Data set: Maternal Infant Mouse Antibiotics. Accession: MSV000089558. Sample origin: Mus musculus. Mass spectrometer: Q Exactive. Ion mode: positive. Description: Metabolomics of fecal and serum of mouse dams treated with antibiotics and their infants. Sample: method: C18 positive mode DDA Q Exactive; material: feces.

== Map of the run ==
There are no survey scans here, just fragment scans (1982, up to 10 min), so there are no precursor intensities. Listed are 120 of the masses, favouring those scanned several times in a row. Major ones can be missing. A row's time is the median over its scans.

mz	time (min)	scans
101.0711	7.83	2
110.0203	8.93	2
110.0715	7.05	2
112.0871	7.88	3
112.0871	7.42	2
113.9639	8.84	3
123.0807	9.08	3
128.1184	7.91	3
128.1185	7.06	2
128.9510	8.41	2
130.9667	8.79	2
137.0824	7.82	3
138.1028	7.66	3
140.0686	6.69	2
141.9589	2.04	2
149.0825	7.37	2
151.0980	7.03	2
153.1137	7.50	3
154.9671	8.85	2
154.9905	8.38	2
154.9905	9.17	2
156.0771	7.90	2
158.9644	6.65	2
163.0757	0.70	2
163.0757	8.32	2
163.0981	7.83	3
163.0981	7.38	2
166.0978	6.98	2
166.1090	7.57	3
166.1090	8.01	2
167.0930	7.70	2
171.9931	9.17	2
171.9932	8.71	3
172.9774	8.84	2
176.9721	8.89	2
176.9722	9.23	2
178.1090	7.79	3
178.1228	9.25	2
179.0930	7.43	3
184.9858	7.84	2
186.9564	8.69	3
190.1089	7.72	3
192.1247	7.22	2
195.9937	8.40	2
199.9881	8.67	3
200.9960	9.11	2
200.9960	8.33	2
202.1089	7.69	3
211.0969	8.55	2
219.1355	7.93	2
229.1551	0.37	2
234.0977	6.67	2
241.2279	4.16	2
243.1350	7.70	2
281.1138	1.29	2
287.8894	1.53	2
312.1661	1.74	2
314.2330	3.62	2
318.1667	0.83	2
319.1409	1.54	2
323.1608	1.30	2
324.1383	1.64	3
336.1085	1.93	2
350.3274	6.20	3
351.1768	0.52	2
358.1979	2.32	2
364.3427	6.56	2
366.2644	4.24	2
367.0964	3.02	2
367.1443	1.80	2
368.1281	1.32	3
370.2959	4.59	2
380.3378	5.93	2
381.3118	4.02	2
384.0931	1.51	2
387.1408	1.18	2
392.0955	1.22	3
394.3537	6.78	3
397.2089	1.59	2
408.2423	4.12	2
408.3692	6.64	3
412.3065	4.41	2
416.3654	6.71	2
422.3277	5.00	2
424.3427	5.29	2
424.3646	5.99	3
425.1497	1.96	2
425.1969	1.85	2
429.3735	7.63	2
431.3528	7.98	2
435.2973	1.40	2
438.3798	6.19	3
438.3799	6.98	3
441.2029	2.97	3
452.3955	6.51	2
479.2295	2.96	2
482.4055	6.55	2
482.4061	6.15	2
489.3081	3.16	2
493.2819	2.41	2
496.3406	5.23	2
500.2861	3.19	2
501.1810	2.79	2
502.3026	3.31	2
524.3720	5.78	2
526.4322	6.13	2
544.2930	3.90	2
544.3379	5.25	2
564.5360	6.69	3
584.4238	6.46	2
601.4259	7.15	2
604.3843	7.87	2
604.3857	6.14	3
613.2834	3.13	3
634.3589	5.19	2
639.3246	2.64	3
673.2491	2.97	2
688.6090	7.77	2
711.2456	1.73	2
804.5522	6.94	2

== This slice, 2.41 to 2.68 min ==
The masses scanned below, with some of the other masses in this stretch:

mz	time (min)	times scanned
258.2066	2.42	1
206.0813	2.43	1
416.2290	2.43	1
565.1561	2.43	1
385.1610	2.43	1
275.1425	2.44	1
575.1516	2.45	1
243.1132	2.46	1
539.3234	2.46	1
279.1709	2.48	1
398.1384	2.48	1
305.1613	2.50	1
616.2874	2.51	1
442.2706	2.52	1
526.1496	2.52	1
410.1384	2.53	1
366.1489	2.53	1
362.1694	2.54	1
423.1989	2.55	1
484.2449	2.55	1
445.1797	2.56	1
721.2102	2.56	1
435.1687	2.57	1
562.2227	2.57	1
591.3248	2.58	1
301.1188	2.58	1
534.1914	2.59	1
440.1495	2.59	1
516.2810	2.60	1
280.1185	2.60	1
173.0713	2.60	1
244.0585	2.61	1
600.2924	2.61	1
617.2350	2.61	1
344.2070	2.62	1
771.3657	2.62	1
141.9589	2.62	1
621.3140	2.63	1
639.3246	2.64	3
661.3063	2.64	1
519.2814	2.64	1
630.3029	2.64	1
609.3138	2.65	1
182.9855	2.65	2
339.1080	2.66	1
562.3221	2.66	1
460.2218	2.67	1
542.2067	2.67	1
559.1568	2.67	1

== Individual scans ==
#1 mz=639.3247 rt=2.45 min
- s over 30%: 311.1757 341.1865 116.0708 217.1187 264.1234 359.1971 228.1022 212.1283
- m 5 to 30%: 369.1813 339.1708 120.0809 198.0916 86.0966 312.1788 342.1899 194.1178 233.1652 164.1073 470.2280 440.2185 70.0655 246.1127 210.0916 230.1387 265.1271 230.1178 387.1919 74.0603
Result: C30H47N4O11+; most likely C30H46N4O11 as [M+H]+. No structure assigned.
Ranked candidates for C30H46N4O11 [M+H]+:
- CC(C)CC(NC(=O)C(Cc1ccccc1)NCC(=O)C(O)C(O)C(O)CO)C(=O)NC(C(=O)N1CCCC1C(=O)O)C(C)O (in silico) (0.11)
- something else (0.89)
Annotated peaks:
- 70.0655: C4H8N+
- 74.0603: C3H8NO+
- 86.0966: C5H12N+
- 116.0708: C5H10NO2+
- 120.0809: C8H10N+
- 164.1073: C10H14NO+
- 194.1178: C11H16NO2+
- 198.0916: C13H12NO+
- 210.0916: C14H12NO+
- 212.1283: C11H18NO3+
- 217.1187: C9H17N2O4+
- 228.1022: C14H14NO2+
- 230.1178: C14H16NO2+
- 230.1387: C11H20NO4+
- 233.1652: C14H21N2O+
- 246.1127: C14H16NO3+
- 264.1234: C14H18NO4+
- 311.1757: C19H23N2O2+
- 339.1708: C20H23N2O3+
- 341.1865: C20H25N2O3+
- 359.1971: C20H27N2O4+
- 369.1813: C21H25N2O4+
- 387.1919: C21H27N2O5+
- 470.2280: C22H34N2O9+•

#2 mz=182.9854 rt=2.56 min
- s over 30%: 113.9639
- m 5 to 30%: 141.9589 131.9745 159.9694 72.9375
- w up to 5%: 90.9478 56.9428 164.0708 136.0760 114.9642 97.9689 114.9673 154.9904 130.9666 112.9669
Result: Likely inorganic or metal-containing ion.

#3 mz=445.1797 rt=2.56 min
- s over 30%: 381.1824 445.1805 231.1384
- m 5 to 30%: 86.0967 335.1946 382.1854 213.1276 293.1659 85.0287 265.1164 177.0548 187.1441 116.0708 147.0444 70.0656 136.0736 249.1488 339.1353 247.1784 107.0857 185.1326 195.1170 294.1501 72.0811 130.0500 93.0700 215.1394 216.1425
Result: Tentative composition C18H34N2NaO5S2+. Likely class: Carboxylic acids and derivatives. Another ion of the same compound would help confirm this.
Annotated peaks:
- 70.0656: C4H8N+
- 72.0811: C4H10N+
- 85.0287: C4H5O2+
- 86.0967: C5H12N+
- 93.0700: C7H9+
- 107.0857: C8H11+
- 116.0708: C5H10NO2+
- 130.0500: C5H8NO3+
- 136.0736: C6H11NNaO+
- 147.0444: C9H7O2+
- 177.0548: C10H9O3+
- 185.1326: C14H17+
- 187.1441: C9H19N2O2+
- 213.1276: C15H17O+
- 215.1394: C10H19N2O3+
- 216.1425: C11H22NOS+
- 231.1384: C15H19O2+
- 247.1784: C13H24N2NaO+
- 249.1488: C15H21O3+
- 265.1164: C11H18N2NaO4+
- 293.1659: C14H26N2NaOS+
- 294.1501: C14H25NNaO2S+
- 335.1946: C16H28N2NaO4+
- 339.1353: C14H24N2NaO4S+
- 381.1824: C17H30N2NaO4S+ (CH4OS lost)
- 445.1805: C18H34N2NaO5S2+ (precursor)

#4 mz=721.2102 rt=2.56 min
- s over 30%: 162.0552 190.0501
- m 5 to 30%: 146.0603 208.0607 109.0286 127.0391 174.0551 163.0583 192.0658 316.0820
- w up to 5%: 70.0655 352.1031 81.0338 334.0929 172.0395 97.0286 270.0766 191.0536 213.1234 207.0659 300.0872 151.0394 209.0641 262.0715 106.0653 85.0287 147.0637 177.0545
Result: By mass alone: 127.0391 C6H7O3+, 109.0286 C6H5O2+.

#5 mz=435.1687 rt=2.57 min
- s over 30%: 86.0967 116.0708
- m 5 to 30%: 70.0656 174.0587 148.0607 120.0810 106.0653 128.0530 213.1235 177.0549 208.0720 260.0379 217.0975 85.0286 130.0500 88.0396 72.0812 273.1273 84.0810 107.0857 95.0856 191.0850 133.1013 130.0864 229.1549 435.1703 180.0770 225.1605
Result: By mass alone: 148.0607 C5H10NO4+, 133.1013 C10H13+, 130.0864 C6H12NO2+, 130.0500 C5H8NO3+, 120.0810 C8H10N+, 116.0708 C5H10NO2+, 107.0857 C8H11+, 106.0653 C7H8N+, 95.0856 C7H11+, 88.0396 C3H6NO2+, 86.0967 C5H12N+, 85.0286 C4H5O2+, 84.0810 C5H10N+, 72.0812 C4H10N+, 70.0656 C4H8N+.

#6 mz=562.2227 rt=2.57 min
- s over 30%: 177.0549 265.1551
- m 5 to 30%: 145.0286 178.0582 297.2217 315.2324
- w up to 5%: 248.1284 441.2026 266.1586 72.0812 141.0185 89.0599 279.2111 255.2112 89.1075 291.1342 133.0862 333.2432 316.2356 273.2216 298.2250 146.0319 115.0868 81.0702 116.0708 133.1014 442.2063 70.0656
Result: C27H36N3O8S+; most likely C27H35N3O8S as [M+H]+. No structure assigned.
Ranked candidates for C27H35N3O8S [M+H]+:
- COc1cc(C=CC(=O)NCCCCNC(=O)CC(SCC(N)C(=O)O)c2ccc(O)c(OC)c2)ccc1O (in silico) (0.15)
- something else (0.85)
Annotated peaks:
- 145.0286: C9H5O2+
- 177.0549: C10H9O3+
- 248.1284: C14H18NO3+
- 265.1551: C14H21N2O3+
- 297.2217: C21H29O+
- 315.2324: C21H31O2+
- 441.2026: C24H29N2O6+

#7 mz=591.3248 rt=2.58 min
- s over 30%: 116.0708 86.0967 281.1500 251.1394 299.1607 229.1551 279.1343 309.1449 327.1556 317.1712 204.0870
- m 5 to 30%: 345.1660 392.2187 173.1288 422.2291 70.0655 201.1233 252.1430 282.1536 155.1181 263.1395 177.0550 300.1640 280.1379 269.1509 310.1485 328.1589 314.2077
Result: C26H47N4O11+; most likely C26H46N4O11 as [M+H]+. No structure assigned.
Annotated peaks:
- 70.0655: C4H8N+
- 86.0967: C5H12N+
- 116.0708: C5H10NO2+
- 155.1181: C8H15N2O+
- 173.1288: C8H17N2O2+
- 177.0550: C10H9O3+
- 201.1233: C9H17N2O3+
- 204.0870: C8H14NO5+
- 229.1551: C11H21N2O3+
- 251.1394: C13H19N2O3+
- 263.1395: C14H19N2O3+
- 269.1509: C13H21N2O4+
- 279.1343: C14H19N2O4+
- 281.1500: C14H21N2O4+
- 299.1607: C14H23N2O5+
- 309.1449: C15H21N2O5+
- 314.2077: C15H28N3O4+
- 317.1712: C14H25N2O6+
- 327.1556: C15H23N2O6+
- 345.1660: C15H25N2O7+

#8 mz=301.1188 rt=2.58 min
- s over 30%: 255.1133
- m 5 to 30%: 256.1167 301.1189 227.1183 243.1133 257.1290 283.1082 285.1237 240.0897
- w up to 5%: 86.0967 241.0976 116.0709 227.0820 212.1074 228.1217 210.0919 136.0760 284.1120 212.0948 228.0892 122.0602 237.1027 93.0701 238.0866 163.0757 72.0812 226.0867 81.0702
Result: C16H17N2O4+; most likely C16H16N2O4 as [M+H]+. No structure assigned.
Annotated peaks:
- 227.1183: C14H15N2O+ (C2H2O3 lost)
- 241.0976: C14H13N2O2+ (C2H4O2 lost)
- 243.1133: C14H15N2O2+ (C2H2O2 lost)
- 255.1133: C15H15N2O2+ (CH2O2 lost)
- 257.1290: C15H17N2O2+ (CO2 lost)
- 283.1082: C16H15N2O3+ (H2O lost)
- 301.1189: C16H17N2O4+ (precursor)

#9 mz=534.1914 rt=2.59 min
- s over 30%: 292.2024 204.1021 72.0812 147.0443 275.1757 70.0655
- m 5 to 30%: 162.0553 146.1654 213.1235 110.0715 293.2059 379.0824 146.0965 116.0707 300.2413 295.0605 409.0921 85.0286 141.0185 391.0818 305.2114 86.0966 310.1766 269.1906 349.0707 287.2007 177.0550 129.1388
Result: C25H32N3O8S+; most likely C25H31N3O8S as [M+H]+. No structure assigned.
Annotated peaks:
- 70.0655: C4H8N+
- 72.0812: C4H10N+
- 85.0286: C4H5O2+
- 86.0966: C5H12N+
- 110.0715: C5H8N3+
- 116.0707: C5H10NO2+
- 129.1388: C7H17N2+
- 141.0185: C6H5O4+
- 146.0965: C10H12N+
- 146.1654: C7H20N3+
- 147.0443: C9H7O2+
- 162.0553: C9H8NO2+
- 177.0550: C10H9O3+
- 204.1021: C12H14NO2+
- 213.1235: C10H17N2O3+
- 269.1906: C19H25O+
- 275.1757: C16H23N2O2+
- 287.2007: C19H27O2+
- 292.2024: C16H26N3O2+
- 305.2114: C19H29O3+
- 310.1766: C15H24N3O4+
- 349.0707: C12H17N2O8S+

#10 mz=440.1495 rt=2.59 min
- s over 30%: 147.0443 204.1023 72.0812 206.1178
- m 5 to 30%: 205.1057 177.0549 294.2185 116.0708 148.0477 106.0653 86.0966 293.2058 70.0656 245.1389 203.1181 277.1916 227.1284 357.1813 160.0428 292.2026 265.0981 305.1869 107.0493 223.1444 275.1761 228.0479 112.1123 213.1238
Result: Tentative formulas, best first: C19H26N3O7S+ 0.71. Top candidate: [M+H]+ of C19H25N3O7S. Assuming C19H26N3O7S+: fragments: 305.1869 C17H25N2O3+, 292.2026 C16H26N3O2+, 277.1916 C16H25N2O2+, 275.1761 C16H23N2O2+, 265.0981 C16H13N2O2+, 245.1389 C12H21O5+, 228.0479 C13H10NOS+, 227.1284 C12H19O4+, 223.1444 C12H19N2O2+, 213.1238 C10H17N2O3+, 206.1178 C12H16NO2+, 204.1023 C12H14NO2+, 203.1181 C12H15N2O+, 177.0549 C10H9O3+, 160.0428 C6H10NO2S+, 147.0443 C9H7O2+, 116.0708 C5H10NO2+, 112.1123 C7H14N+, 107.0493 C7H7O+, 106.0653 C7H8N+, 86.0966 C5H12N+, 72.0812 C4H10N+, 70.0656 C4H8N+.

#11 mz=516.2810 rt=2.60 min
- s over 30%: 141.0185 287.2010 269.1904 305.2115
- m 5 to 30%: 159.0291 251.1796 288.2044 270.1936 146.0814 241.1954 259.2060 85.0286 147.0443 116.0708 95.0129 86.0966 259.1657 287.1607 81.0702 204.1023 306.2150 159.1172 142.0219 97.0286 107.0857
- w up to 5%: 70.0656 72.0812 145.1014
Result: C25H42NO10+; most likely C25H38O10 as [M+NH4]+. No structure assigned.
Annotated peaks:
- 81.0702: C6H9+
- 85.0286: C4H5O2+
- 95.0129: C5H3O2+
- 97.0286: C5H5O2+
- 107.0857: C8H11+
- 141.0185: C6H5O4+
- 145.1014: C11H13+
- 147.0443: C9H7O2+
- 159.0291: C6H7O5+
- 159.1172: C12H15+
- 204.1023: C12H14NO2+
- 241.1954: C18H25+
- 251.1796: C19H23+
- 259.2060: C18H27O+
- 269.1904: C19H25O+
- 287.2010: C19H27O2+
- 305.2115: C19H29O3+

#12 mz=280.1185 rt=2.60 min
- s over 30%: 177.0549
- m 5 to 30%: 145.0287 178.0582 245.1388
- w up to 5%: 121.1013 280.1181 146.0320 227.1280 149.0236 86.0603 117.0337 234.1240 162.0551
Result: Composition C14H18NO5+; not identified further.
Annotated peaks:
- 145.0287: C9H5O2+
- 177.0549: C10H9O3+
- 280.1181: C14H18NO5+ (precursor)

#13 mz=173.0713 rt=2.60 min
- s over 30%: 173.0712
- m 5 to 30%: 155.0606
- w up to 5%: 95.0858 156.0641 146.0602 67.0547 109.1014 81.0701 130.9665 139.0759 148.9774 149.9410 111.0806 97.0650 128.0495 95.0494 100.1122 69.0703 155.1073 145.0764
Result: C10H9N2O+; most likely C10H8N2O as [M+H]+. No structure assigned.
Annotated peaks:
- 146.0602: C9H8NO+ (HCN lost)
- 155.0606: C10H7N2+ (H2O lost)
- 173.0712: C10H9N2O+ (precursor)

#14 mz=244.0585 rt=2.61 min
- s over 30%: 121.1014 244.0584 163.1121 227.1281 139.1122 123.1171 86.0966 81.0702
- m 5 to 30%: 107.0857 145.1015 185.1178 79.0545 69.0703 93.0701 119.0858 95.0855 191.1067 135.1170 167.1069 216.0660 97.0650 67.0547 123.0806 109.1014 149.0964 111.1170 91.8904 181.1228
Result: By mass alone: 119.0858 C9H11+, 97.0650 C6H9O+, 93.0701 C7H9+, 86.0966 C5H12N+, 81.0702 C6H9+, 79.0545 C6H7+, 69.0703 C5H9+, 67.0547 C5H7+.

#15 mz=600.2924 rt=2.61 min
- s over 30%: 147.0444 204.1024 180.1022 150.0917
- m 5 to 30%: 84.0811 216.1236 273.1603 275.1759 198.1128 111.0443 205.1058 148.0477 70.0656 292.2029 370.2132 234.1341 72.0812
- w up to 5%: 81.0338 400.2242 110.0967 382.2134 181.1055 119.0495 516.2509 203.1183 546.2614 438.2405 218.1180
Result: C31H42N3O9+; most likely C31H41N3O9 as [M+H]+. No structure assigned.
Annotated peaks:
- 70.0656: C4H8N+
- 72.0812: C4H10N+
- 81.0338: C5H5O+
- 84.0811: C5H10N+
- 110.0967: C7H12N+
- 111.0443: C6H7O2+
- 119.0495: C8H7O+
- 147.0444: C9H7O2+
- 150.0917: C9H12NO+
- 180.1022: C10H14NO2+
- 198.1128: C10H16NO3+
- 204.1024: C12H14NO2+
- 216.1236: C10H18NO4+
- 234.1341: C10H20NO5+
- 273.1603: C16H21N2O2+
- 275.1759: C16H23N2O2+
- 292.2029: C16H26N3O2+
- 370.2132: C21H28N3O3+
- 382.2134: C22H28N3O3+
- 400.2242: C22H30N3O4+

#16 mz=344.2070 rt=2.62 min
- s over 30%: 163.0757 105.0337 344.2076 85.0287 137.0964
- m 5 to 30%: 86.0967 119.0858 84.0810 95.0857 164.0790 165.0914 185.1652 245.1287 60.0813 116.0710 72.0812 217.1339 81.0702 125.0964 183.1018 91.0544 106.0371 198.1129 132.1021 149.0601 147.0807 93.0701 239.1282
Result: Probably CAR 10:2;O2, C17H29NO6, as [M+H]+.
Annotated peaks:
- 60.0813: C3H10N+
- 72.0812: C4H10N+
- 81.0702: C6H9+
- 84.0810: C5H10N+
- 85.0287: C4H5O2+
- 86.0967: C5H12N+
- 91.0544: C7H7+
- 93.0701: C7H9+
- 95.0857: C7H11+
- 105.0337: C7H5O+
- 116.0710: C5H10NO2+
- 119.0858: C9H11+
- 125.0964: C8H13O+
- 132.1021: C6H14NO2+
- 137.0964: C9H13O+
- 147.0807: C10H11O+
- 149.0601: C9H9O2+
- 163.0757: C10H11O2+
- 165.0914: C10H13O2+
- 183.1018: C10H15O3+
- 198.1129: C10H16NO3+
- 239.1282: C13H19O4+
- 344.2076: C17H30NO6+ (precursor)

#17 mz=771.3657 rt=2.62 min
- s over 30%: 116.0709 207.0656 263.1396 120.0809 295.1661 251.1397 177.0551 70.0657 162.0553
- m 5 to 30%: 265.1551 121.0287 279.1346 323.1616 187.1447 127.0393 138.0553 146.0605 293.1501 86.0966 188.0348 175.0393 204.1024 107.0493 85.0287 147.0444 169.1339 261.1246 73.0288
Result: By mass alone: 169.1339 C9H17N2O+, 138.0553 C7H8NO2+, 127.0393 C6H7O3+, 120.0809 C8H10N+, 116.0709 C5H10NO2+, 107.0493 C7H7O+, 86.0966 C5H12N+, 85.0287 C4H5O2+, 73.0288 C3H5O2+, 70.0657 C4H8N+.

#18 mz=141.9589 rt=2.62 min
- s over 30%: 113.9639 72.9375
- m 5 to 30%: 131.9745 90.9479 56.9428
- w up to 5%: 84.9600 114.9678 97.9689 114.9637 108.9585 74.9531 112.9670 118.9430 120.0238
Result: Likely inorganic or metal-containing ion.

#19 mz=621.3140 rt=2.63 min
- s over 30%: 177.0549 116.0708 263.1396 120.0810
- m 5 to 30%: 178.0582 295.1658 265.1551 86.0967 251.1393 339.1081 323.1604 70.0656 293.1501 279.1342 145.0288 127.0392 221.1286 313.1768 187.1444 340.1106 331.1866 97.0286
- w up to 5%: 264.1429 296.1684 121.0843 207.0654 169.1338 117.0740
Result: C30H45N4O10+; most likely C30H44N4O10 as [M+H]+. No structure assigned. Likely class: Carboxylic acids and derivatives.
Ranked candidates for C30H44N4O10 [M+H]+:
- CC=C(NCC(=O)C(O)C(O)C(O)CO)C(=O)NC(CC(C)C)C(=O)NC(Cc1ccccc1)C(=O)N1CCCC1C(=O)O (in silico) (0.08)
- CC=C(NCC(=O)C(O)C(O)C(O)CO)C(=O)NC(C(=O)NC(Cc1ccccc1)C(=O)N1CCCC1C(=O)O)C(C)CC (in silico) (0.06)
- something else (0.86)
Annotated peaks:
- 70.0656: C4H8N+
- 86.0967: C5H12N+
- 97.0286: C5H5O2+
- 116.0708: C5H10NO2+
- 120.0810: C8H10N+
- 127.0392: C6H7O3+
- 145.0288: C9H5O2+
- 177.0549: C10H9O3+
- 187.1444: C9H19N2O2+
- 221.1286: C12H17N2O2+
- 251.1393: C13H19N2O3+
- 263.1396: C14H19N2O3+
- 265.1551: C14H21N2O3+
- 279.1342: C14H19N2O4+
- 293.1501: C15H21N2O4+
- 295.1658: C15H23N2O4+
- 313.1768: C15H25N2O5+
- 323.1604: C16H23N2O5+
- 331.1866: C15H27N2O6+
- 339.1081: C16H19O8+

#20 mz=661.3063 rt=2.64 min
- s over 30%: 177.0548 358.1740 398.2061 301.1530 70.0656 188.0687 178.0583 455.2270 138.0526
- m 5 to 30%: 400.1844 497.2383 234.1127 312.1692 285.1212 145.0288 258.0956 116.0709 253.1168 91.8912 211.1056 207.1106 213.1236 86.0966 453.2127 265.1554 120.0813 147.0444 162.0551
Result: Appears at about the same time as scan 1, and together they fit one molecule, C30H46N4O11, as [M+H]+ there and [M+Na]+ here. That would make the ion C30H46N4NaO11+.
Annotated peaks:
- 70.0656: C4H8N+
- 86.0966: C5H12N+
- 116.0709: C5H10NO2+
- 120.0813: C8H10N+
- 138.0526: C5H9NNaO2+
- 145.0288: C9H5O2+
- 147.0444: C9H7O2+
- 162.0551: C9H8NO2+
- 177.0548: C10H9O3+
- 188.0687: C9H11NNaO2+
- 207.1106: C9H16N2NaO2+
- 211.1056: C8H16N2NaO3+
- 213.1236: C10H17N2O3+
- 234.1127: C13H16NO3+
- 253.1168: C10H18N2NaO4+
- 258.0956: C9H17NNaO6+
- 265.1554: C14H21N2O3+
- 285.1212: C14H18N2NaO3+
- 301.1530: C15H22N2NaO3+
- 312.1692: C16H23N3NaO2+
- 358.1740: C17H25N3NaO4+
- 398.2061: C20H29N3NaO4+
- 400.1844: C19H27N3NaO5+

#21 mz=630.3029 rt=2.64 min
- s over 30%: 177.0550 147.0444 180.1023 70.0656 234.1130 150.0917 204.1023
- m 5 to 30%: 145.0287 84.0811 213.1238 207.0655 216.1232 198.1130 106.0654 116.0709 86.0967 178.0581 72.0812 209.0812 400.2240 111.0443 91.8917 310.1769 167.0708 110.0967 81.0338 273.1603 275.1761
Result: C32H44N3O10+; most likely C32H43N3O10 as [M+H]+. No structure assigned.
Annotated peaks:
- 70.0656: C4H8N+
- 72.0812: C4H10N+
- 81.0338: C5H5O+
- 84.0811: C5H10N+
- 86.0967: C5H12N+
- 106.0654: C7H8N+
- 110.0967: C7H12N+
- 111.0443: C6H7O2+
- 116.0709: C5H10NO2+
- 145.0287: C9H5O2+
- 147.0444: C9H7O2+
- 150.0917: C9H12NO+
- 167.0708: C9H11O3+
- 177.0550: C10H9O3+
- 180.1023: C10H14NO2+
- 198.1130: C10H16NO3+
- 204.1023: C12H14NO2+
- 207.0655: C11H11O4+
- 209.0812: C11H13O4+
- 213.1238: C10H17N2O3+
- 216.1232: C10H18NO4+
- 234.1130: C13H16NO3+
- 273.1603: C16H21N2O2+
- 275.1761: C16H23N2O2+
- 310.1769: C15H24N3O4+
- 400.2240: C22H30N3O4+

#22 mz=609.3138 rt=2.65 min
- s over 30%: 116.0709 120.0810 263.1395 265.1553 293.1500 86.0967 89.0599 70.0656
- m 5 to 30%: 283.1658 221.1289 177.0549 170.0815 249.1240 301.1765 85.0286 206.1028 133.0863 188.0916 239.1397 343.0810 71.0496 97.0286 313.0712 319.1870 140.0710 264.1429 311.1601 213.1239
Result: C29H45N4O10+; most likely C29H44N4O10 as [M+H]+. No structure assigned.
Annotated peaks:
- 70.0656: C4H8N+
- 71.0496: C4H7O+
- 85.0286: C4H5O2+
- 86.0967: C5H12N+
- 89.0599: C4H9O2+
- 97.0286: C5H5O2+
- 116.0709: C5H10NO2+
- 120.0810: C8H10N+
- 133.0863: C6H13O3+
- 140.0710: C7H10NO2+
- 170.0815: C8H12NO3+
- 177.0549: C10H9O3+
- 188.0916: C8H14NO4+
- 206.1028: C8H16NO5+
- 213.1239: C10H17N2O3+
- 221.1289: C12H17N2O2+
- 239.1397: C12H19N2O3+
- 249.1240: C13H17N2O3+
- 263.1395: C14H19N2O3+
- 265.1553: C14H21N2O3+
- 283.1658: C14H23N2O4+
- 293.1500: C15H21N2O4+
- 301.1765: C14H25N2O5+
- 311.1601: C15H23N2O5+
- 313.0712: C17H13O6+
- 319.1870: C14H27N2O6+

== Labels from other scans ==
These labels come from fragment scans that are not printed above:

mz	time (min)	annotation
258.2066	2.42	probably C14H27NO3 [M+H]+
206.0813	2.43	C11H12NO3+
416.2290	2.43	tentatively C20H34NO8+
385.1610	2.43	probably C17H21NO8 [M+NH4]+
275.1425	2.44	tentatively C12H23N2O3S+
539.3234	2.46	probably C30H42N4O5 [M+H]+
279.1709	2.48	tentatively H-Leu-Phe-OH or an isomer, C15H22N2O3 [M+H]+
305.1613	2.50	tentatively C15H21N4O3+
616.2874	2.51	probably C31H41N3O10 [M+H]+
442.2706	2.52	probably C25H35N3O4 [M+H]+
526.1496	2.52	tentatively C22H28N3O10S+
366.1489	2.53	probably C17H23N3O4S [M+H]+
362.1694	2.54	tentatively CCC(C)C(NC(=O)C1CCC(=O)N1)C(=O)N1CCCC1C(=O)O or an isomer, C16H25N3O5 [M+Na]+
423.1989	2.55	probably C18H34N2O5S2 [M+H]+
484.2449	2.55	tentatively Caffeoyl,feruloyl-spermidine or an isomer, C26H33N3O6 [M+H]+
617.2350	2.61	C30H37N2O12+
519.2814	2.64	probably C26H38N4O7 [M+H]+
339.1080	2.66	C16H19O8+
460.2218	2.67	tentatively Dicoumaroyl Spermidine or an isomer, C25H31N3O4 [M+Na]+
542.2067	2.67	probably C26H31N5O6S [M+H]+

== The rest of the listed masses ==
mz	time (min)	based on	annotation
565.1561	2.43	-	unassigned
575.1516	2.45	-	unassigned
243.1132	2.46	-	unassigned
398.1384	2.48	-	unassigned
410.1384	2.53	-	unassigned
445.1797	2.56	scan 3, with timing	probably [M+Na]+ of the molecule that gives 423.1989 (C18H34N2O5S2)
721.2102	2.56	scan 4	unassigned
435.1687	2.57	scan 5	unassigned
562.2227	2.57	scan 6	probably C27H35N3O8S [M+H]+
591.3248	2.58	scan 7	probably C26H46N4O11 [M+H]+
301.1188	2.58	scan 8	probably C16H16N2O4 [M+H]+
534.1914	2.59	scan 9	probably C25H31N3O8S [M+H]+
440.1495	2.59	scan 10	unassigned
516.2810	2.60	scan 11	probably C25H38O10 [M+NH4]+
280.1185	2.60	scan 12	C14H18NO5+
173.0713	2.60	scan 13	probably C10H8N2O [M+H]+
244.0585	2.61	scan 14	unassigned
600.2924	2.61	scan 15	probably C31H41N3O9 [M+H]+
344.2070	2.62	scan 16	likely CAR 10:2;O2, C17H29NO6 [M+H]+
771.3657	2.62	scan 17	unassigned
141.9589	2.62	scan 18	probably an inorganic or metal-containing ion
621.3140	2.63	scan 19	probably C30H44N4O10 [M+H]+
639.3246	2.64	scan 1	probably C30H46N4O11 [M+H]+
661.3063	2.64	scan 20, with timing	probably [M+Na]+ of the molecule that gives 639.3246 (C30H46N4O11)
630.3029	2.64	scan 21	probably C32H43N3O10 [M+H]+
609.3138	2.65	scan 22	probably C29H44N4O10 [M+H]+
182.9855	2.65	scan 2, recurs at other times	probably an inorganic or metal-containing ion (perhaps background, or a peak's tail)
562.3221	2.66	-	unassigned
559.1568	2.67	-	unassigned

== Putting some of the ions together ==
- At 2.55 min, 2 masses probably come from one molecule, C18H34N2O5S2: 423.1989 [M+H]+ and 445.1797 [M+Na]+.
- At 2.64 min, 2 masses probably come from one molecule, C30H46N4O11: 639.3246 [M+H]+ and 661.3063 [M+Na]+.